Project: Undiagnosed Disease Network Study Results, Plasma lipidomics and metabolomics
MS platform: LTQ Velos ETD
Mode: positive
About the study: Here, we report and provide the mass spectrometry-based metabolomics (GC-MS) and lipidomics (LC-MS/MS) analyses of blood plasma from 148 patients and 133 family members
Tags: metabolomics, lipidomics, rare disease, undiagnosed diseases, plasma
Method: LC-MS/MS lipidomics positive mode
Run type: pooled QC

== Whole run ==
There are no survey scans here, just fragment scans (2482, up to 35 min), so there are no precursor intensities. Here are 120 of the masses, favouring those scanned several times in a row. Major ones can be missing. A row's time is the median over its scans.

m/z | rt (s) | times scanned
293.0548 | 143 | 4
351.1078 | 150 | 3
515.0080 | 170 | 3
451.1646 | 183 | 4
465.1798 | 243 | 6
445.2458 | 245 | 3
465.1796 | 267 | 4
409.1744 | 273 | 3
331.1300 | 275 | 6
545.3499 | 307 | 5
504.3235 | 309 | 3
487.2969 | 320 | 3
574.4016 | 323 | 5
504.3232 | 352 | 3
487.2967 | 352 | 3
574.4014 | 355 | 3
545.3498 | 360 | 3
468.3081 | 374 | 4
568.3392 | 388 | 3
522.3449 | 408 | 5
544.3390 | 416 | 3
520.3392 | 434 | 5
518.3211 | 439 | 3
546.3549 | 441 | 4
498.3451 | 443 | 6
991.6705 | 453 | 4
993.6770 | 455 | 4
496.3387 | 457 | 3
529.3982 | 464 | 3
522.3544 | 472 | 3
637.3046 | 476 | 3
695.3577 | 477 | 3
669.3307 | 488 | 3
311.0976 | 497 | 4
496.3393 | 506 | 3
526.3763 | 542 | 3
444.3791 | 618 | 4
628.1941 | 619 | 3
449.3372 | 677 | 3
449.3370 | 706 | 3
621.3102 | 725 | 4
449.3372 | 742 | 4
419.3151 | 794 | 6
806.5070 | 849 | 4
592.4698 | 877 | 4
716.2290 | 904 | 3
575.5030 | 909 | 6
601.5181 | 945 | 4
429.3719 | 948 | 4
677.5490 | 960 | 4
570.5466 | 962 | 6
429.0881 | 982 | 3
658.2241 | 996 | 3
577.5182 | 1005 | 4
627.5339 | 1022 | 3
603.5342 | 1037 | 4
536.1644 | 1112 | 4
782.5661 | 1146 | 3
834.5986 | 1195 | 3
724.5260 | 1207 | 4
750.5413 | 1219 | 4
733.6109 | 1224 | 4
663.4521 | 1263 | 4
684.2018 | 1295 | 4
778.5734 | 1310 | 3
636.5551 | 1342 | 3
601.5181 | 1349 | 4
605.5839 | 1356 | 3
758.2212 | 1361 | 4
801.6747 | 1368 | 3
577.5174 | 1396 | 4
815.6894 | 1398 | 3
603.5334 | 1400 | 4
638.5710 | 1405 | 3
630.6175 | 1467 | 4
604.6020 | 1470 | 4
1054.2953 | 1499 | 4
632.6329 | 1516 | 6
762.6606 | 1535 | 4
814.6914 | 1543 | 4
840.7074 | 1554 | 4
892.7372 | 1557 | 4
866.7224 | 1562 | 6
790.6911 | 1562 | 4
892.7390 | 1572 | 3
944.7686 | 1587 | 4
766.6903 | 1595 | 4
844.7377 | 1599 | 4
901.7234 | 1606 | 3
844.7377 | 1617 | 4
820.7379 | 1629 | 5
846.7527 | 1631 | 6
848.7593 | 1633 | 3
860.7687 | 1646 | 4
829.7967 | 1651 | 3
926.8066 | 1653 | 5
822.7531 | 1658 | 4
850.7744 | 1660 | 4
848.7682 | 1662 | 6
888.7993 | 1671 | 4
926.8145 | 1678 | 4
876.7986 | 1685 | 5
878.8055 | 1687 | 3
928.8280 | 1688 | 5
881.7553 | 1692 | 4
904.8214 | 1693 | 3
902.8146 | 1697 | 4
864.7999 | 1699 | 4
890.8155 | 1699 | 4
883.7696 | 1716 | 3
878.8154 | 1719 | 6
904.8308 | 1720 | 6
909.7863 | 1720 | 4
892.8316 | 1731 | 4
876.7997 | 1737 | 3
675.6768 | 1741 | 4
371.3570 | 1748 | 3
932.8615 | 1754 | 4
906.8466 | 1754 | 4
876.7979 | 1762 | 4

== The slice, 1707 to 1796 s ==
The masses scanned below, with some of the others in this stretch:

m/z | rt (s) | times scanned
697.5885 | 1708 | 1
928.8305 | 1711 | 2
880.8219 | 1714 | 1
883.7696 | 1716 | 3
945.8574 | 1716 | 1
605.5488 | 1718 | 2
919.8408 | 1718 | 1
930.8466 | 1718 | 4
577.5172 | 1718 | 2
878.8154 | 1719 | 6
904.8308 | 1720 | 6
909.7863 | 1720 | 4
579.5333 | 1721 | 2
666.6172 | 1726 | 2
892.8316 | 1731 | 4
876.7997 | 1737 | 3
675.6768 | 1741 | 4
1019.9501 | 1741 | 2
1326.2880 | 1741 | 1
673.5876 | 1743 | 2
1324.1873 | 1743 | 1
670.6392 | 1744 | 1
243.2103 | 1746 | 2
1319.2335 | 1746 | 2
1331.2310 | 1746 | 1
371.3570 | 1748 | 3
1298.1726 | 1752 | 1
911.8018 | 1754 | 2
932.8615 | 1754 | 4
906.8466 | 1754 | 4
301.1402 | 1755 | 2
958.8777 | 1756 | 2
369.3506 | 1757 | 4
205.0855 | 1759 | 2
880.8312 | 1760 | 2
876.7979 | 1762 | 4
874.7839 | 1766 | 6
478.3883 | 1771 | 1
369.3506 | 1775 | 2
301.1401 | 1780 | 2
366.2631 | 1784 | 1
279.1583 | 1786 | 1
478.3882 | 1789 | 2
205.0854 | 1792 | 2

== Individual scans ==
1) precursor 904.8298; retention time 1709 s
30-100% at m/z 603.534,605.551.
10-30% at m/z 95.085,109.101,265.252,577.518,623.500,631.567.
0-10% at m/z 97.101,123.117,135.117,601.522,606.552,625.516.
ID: [M+NH4]+ of TG 54:2, C57H106O6 (rule-based lipid annotation).
Peak formulas, by exact mass:
  95.085 C7H11+
  97.101 C7H13+
  109.101 C8H13+
  123.117 C9H15+
  135.117 C10H15+
  265.252 C18H33O+
  577.518 C37H69O4+
  603.534 C39H71O4+
  605.551 C39H73O4+
  631.567 C41H75O4+

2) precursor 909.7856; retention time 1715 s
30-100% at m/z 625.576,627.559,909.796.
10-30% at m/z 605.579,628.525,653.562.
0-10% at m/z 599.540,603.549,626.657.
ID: Elutes with scan 1, and together they fit one molecule, C57H106O6, as [M+NH4]+ there and [M+Na]+ here. The ion is then C57H106NaO6+.

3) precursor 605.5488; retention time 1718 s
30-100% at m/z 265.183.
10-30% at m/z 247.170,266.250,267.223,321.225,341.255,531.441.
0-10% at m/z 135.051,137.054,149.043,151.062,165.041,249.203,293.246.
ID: Ion formula C39H73O4+; adduct and structure open. A better scan would help confirm this. Much of the strong signal is not assigned to this ion.

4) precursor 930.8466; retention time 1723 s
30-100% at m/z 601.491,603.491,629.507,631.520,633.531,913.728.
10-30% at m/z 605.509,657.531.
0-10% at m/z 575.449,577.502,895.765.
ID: Ion formula C59H112NO6+; adduct and structure open.

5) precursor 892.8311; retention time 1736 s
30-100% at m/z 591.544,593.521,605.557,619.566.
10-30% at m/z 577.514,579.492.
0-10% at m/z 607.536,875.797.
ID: Ion formula C56H110NO6+; adduct and structure open.

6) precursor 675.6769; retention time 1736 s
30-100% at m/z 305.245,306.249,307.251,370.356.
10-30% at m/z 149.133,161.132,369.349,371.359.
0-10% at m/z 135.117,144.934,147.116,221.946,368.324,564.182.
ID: Fragments with one fitting formula: 149.133 C11H17+, 135.117 C10H15+. Formula: undetermined. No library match.

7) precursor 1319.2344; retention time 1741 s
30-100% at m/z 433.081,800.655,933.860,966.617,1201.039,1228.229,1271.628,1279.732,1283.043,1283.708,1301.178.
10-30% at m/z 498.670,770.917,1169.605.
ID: Ion formula C90H160NO4+; adduct and structure open. This ion alone may not settle the call. Much of the strong signal is not assigned to this ion.

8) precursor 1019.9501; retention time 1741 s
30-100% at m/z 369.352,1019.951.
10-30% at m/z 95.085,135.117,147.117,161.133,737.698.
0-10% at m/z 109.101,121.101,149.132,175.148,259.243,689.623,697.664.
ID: Likely formula C72H122O2 ([M+H]+, ion C72H123O2+). A better scan would help confirm this. (p = 0.71).
Peak formulas, by exact mass:
  95.085 C7H11+
  109.101 C8H13+
  121.101 C9H13+
  135.117 C10H15+
  147.117 C11H15+
  149.132 C11H17+
  161.133 C12H17+
  175.148 C13H19+
  369.352 C27H45+
  689.623 C48H81O2+
  697.664 C51H85+
  737.698 C54H89+
  1019.951 C72H123O2+ (precursor)
Ranked candidates for C72H122O2 [M+H]+:
  CC(C)CCCC(C)C1CCC2C3CC=C4CC(CCCCCCCCC=CCCCCCCCC(=O)OC5CCC6(C)C(=CCC7C6CCC6(C)C(C(C)CCCC(C)C)CCC76)C5)CCC4(C)C3CCC12C: 0.25
  other: 0.75

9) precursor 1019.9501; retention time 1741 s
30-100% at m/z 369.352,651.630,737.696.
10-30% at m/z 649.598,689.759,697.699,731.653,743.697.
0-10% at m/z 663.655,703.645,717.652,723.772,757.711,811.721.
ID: Likely formula C72H122O2 ([M+H]+, ion C72H123O2+). A better scan would help confirm this. (p = 0.71).
Peak formulas, by exact mass:
  369.352 C27H45+
  717.652 C50H85O2+
  723.772 C52H99+
  737.696 C54H89+
Ranked candidates for C72H122O2 [M+H]+:
  CC(C)CCCC(C)C1CCC2C3CC=C4CC(CCCCCCCCC=CCCCCCCCC(=O)OC5CCC6(C)C(=CCC7C6CCC6(C)C(C(C)CCCC(C)C)CCC76)C5)CCC4(C)C3CCC12C: 0.25
  other: 0.75

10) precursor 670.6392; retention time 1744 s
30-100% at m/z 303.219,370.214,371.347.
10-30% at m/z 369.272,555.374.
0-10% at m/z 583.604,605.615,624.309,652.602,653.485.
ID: Best ion formula, uncertain: C45H82NO2+. The selected precursor is its M+2 isotope peak. (p = 0.61)

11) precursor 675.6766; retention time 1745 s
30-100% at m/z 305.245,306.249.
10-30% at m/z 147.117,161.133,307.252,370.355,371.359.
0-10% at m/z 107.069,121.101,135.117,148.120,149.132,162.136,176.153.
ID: Fragments with one fitting formula: 149.132 C11H17+, 147.117 C11H15+, 121.101 C9H13+. Formula: undetermined. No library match.

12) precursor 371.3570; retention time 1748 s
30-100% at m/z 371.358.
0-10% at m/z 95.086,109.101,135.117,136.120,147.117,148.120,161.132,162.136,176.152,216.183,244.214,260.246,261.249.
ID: Fragments with one fitting formula: 161.132 C12H17+, 147.117 C11H15+, 135.117 C10H15+, 109.101 C8H13+, 95.086 C7H11+. Formula: undetermined. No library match.

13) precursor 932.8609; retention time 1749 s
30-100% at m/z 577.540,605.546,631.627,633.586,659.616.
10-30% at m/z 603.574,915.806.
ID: Ion formula C59H114NO6+; adduct and structure open.

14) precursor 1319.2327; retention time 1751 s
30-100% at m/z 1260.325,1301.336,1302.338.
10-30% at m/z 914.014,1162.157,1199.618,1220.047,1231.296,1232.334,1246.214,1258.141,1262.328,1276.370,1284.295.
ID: Ion formula C90H160NO4+; adduct and structure open. This ion alone may not settle the call. Much of the strong signal is not assigned to this ion.

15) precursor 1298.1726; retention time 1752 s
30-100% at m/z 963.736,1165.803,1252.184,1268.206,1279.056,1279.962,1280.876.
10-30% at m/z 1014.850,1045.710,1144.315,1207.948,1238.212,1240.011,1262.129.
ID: Best ion formula, uncertain: C90H153O4+. This ion alone may not settle the call.

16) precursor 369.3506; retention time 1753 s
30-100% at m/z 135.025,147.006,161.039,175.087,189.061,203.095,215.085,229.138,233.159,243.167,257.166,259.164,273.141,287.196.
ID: Ion formula C27H45+; adduct and structure open. A better scan would help confirm this. Much of the strong signal is not assigned to this ion.

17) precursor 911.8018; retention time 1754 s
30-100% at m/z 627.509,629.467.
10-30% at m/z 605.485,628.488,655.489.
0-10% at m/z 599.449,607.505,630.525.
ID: Ion formula C57H108NaO6+; adduct and structure open. A better scan would help confirm this. Much of the strong signal is not assigned to this ion.

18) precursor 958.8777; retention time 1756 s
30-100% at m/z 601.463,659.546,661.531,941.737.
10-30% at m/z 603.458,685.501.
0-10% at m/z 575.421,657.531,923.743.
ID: Best ion formula, uncertain: C61H116NO6+. A better scan would help confirm this. Much of the strong signal is not assigned to this ion.

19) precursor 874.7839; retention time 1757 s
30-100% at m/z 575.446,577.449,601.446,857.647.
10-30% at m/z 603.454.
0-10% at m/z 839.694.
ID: Ion formula C55H104NO6+; adduct and structure open. A better scan would help confirm this. Much of the strong signal is not assigned to this ion.

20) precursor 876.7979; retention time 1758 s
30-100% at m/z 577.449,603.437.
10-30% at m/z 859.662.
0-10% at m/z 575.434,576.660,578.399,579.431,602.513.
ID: Ion formula C55H106NO6+; adduct and structure open. A better scan would help confirm this. Much of the strong signal is not assigned to this ion.

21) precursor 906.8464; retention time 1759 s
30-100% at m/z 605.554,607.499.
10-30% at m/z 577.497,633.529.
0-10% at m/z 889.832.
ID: Ion formula C57H112NO6+; adduct and structure open. A better scan would help confirm this.

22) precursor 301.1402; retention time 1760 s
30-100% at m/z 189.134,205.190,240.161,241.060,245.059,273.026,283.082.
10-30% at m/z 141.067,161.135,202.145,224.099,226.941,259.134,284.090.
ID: Best ion formula, uncertain: C16H22NaO4+. A better scan would help confirm this.

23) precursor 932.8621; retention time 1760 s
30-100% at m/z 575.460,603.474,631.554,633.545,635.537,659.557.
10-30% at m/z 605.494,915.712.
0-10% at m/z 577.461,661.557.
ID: Best ion formula, uncertain: C59H114NO6+. Much of the strong signal is not assigned to this ion.

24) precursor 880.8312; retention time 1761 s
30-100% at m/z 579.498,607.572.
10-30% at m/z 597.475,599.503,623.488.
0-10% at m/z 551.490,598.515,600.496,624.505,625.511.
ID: Ion formula C55H110NO6+; adduct and structure open. Much of the strong signal is not assigned to this ion.

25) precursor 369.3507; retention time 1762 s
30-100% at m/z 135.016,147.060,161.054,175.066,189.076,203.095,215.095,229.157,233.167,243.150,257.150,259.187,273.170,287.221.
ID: Ion formula C27H45+; adduct and structure open. A better scan would help confirm this. Much of the strong signal is not assigned to this ion.

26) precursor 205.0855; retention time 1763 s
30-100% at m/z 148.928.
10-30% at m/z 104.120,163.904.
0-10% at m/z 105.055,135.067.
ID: Best ion formula, uncertain: C12H13O3+. A better scan would help confirm this. Much of the strong signal is not assigned to this ion.

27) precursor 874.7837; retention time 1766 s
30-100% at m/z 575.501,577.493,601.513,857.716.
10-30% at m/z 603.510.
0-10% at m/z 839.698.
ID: Ion formula C55H104NO6+; adduct and structure open. Much of the strong signal is not assigned to this ion.

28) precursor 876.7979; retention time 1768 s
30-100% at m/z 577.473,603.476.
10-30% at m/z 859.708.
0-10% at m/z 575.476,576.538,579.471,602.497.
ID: Best ion formula, uncertain: C55H106NO6+. A better scan would help confirm this.

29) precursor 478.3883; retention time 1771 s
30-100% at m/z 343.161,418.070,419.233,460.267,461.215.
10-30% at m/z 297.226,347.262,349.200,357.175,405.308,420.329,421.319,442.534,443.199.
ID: Best ion formula, uncertain: C29H52NO4+. A better scan would help confirm this. Much of the strong signal is not assigned to this ion.

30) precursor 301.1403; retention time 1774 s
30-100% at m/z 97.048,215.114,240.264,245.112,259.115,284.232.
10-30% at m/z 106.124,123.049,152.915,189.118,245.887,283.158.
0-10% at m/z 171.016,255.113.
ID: Best ion formula, uncertain: C16H22NaO4+. A better scan would help confirm this.

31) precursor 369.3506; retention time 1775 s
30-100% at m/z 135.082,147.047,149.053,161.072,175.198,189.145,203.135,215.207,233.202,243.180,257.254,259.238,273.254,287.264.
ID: Ion formula C27H45+; adduct and structure open. A better scan would help confirm this. Much of the strong signal is not assigned to this ion.

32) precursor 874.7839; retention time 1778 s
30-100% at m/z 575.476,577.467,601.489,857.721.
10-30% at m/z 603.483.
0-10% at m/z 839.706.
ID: Ion formula C55H104NO6+; adduct and structure open. A better scan would help confirm this. Much of the strong signal is not assigned to this ion.

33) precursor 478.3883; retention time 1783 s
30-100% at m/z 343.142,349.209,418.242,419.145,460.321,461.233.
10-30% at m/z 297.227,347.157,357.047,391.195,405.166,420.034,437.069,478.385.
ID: Best ion formula, uncertain: C29H52NO4+. A better scan would help confirm this. Much of the strong signal is not assigned to this ion.

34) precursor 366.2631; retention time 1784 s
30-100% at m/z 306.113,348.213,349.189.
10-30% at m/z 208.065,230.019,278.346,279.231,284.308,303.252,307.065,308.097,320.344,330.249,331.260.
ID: Best ion formula, uncertain: C21H36NO4+. Much of the strong signal is not assigned to this ion.

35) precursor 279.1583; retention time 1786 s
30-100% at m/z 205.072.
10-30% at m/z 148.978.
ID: Ion formula C16H23O4+; adduct and structure open. A better scan would help confirm this. Much of the strong signal is not assigned to this ion.

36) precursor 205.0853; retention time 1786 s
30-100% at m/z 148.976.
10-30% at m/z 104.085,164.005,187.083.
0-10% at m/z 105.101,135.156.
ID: Best ion formula, uncertain: C12H13O3+. A better scan would help confirm this. Much of the strong signal is not assigned to this ion.

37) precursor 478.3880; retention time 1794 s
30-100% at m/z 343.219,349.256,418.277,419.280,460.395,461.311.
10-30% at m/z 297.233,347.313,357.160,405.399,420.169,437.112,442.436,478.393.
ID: Best ion formula, uncertain: C29H52NO4+. A better scan would help confirm this. Much of the strong signal is not assigned to this ion.

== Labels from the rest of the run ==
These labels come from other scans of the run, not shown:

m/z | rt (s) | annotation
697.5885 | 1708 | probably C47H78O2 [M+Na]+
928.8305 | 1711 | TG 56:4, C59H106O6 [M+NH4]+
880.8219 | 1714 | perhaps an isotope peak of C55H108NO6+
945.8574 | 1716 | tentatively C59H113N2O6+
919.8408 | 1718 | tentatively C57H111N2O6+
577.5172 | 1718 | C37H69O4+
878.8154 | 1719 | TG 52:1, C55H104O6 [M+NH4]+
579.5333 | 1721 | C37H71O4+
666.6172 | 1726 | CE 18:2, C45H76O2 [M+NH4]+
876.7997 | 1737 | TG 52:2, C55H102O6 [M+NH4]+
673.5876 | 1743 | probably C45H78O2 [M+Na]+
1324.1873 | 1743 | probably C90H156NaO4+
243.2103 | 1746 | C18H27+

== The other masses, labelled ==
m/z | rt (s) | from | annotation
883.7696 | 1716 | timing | probably [M+Na]+ of the molecule that gives 878.8154 (TG 52:1)
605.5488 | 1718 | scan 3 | probably C39H73O4+ (the spectrum may be mixed)
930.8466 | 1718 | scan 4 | probably C59H112NO6+
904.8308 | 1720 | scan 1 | TG 54:2, C57H106O6 [M+NH4]+
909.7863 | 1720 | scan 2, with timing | probably [M+Na]+ of the molecule that gives 904.8308 (TG 54:2)
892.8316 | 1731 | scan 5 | probably C56H110NO6+
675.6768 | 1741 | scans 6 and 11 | unlabelled
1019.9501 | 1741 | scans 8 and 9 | probably C72H122O2 [M+H]+
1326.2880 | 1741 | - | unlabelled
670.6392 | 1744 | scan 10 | perhaps an isotope peak of C45H82NO2+
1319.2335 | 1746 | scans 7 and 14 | probably C90H160NO4+ (the spectrum may be mixed)
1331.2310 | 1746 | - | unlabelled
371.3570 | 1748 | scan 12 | unlabelled
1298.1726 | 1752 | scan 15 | tentatively C90H153O4+
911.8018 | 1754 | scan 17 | probably C57H108NaO6+ (the spectrum may be mixed)
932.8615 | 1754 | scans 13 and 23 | probably C59H114NO6+
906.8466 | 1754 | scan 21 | probably C57H112NO6+
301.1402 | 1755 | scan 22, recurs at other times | tentatively C16H22NaO4+ (perhaps background, or a peak's tail)
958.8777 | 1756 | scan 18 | tentatively C61H116NO6+ (the spectrum may be mixed)
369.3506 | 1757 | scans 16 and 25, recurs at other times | probably C27H45+ (the spectrum may be mixed) (perhaps background, or a peak's tail)
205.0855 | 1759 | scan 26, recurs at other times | tentatively C12H13O3+ (the spectrum may be mixed) (perhaps background, or a peak's tail)
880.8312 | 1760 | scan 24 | probably C55H110NO6+ (the spectrum may be mixed)
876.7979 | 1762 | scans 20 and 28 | probably C55H106NO6+ (the spectrum may be mixed)
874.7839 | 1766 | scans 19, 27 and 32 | probably C55H104NO6+ (the spectrum may be mixed)
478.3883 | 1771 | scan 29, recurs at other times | tentatively C29H52NO4+ (the spectrum may be mixed) (perhaps background, or a peak's tail)
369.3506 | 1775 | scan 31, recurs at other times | probably C27H45+ (the spectrum may be mixed) (perhaps background, or a peak's tail)
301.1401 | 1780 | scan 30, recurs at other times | tentatively C16H22NaO4+ (perhaps background, or a peak's tail)
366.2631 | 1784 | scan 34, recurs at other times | tentatively C21H36NO4+ (the spectrum may be mixed) (perhaps background, or a peak's tail)
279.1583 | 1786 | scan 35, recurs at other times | probably C16H23O4+ (the spectrum may be mixed) (perhaps background, or a peak's tail)
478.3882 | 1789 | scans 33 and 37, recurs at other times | tentatively C29H52NO4+ (the spectrum may be mixed) (perhaps background, or a peak's tail)
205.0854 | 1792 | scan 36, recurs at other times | tentatively C12H13O3+ (the spectrum may be mixed) (perhaps background, or a peak's tail)

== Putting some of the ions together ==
- At 1719 s, 2 masses probably come from one molecule, TG 52:1 (C55H104O6): 878.8154 [M+NH4]+ and 883.7696 [M+Na]+.
- At 1720 s, 2 masses probably come from one molecule, TG 54:2 (C57H106O6): 904.8308 [M+NH4]+ and 909.7863 [M+Na]+.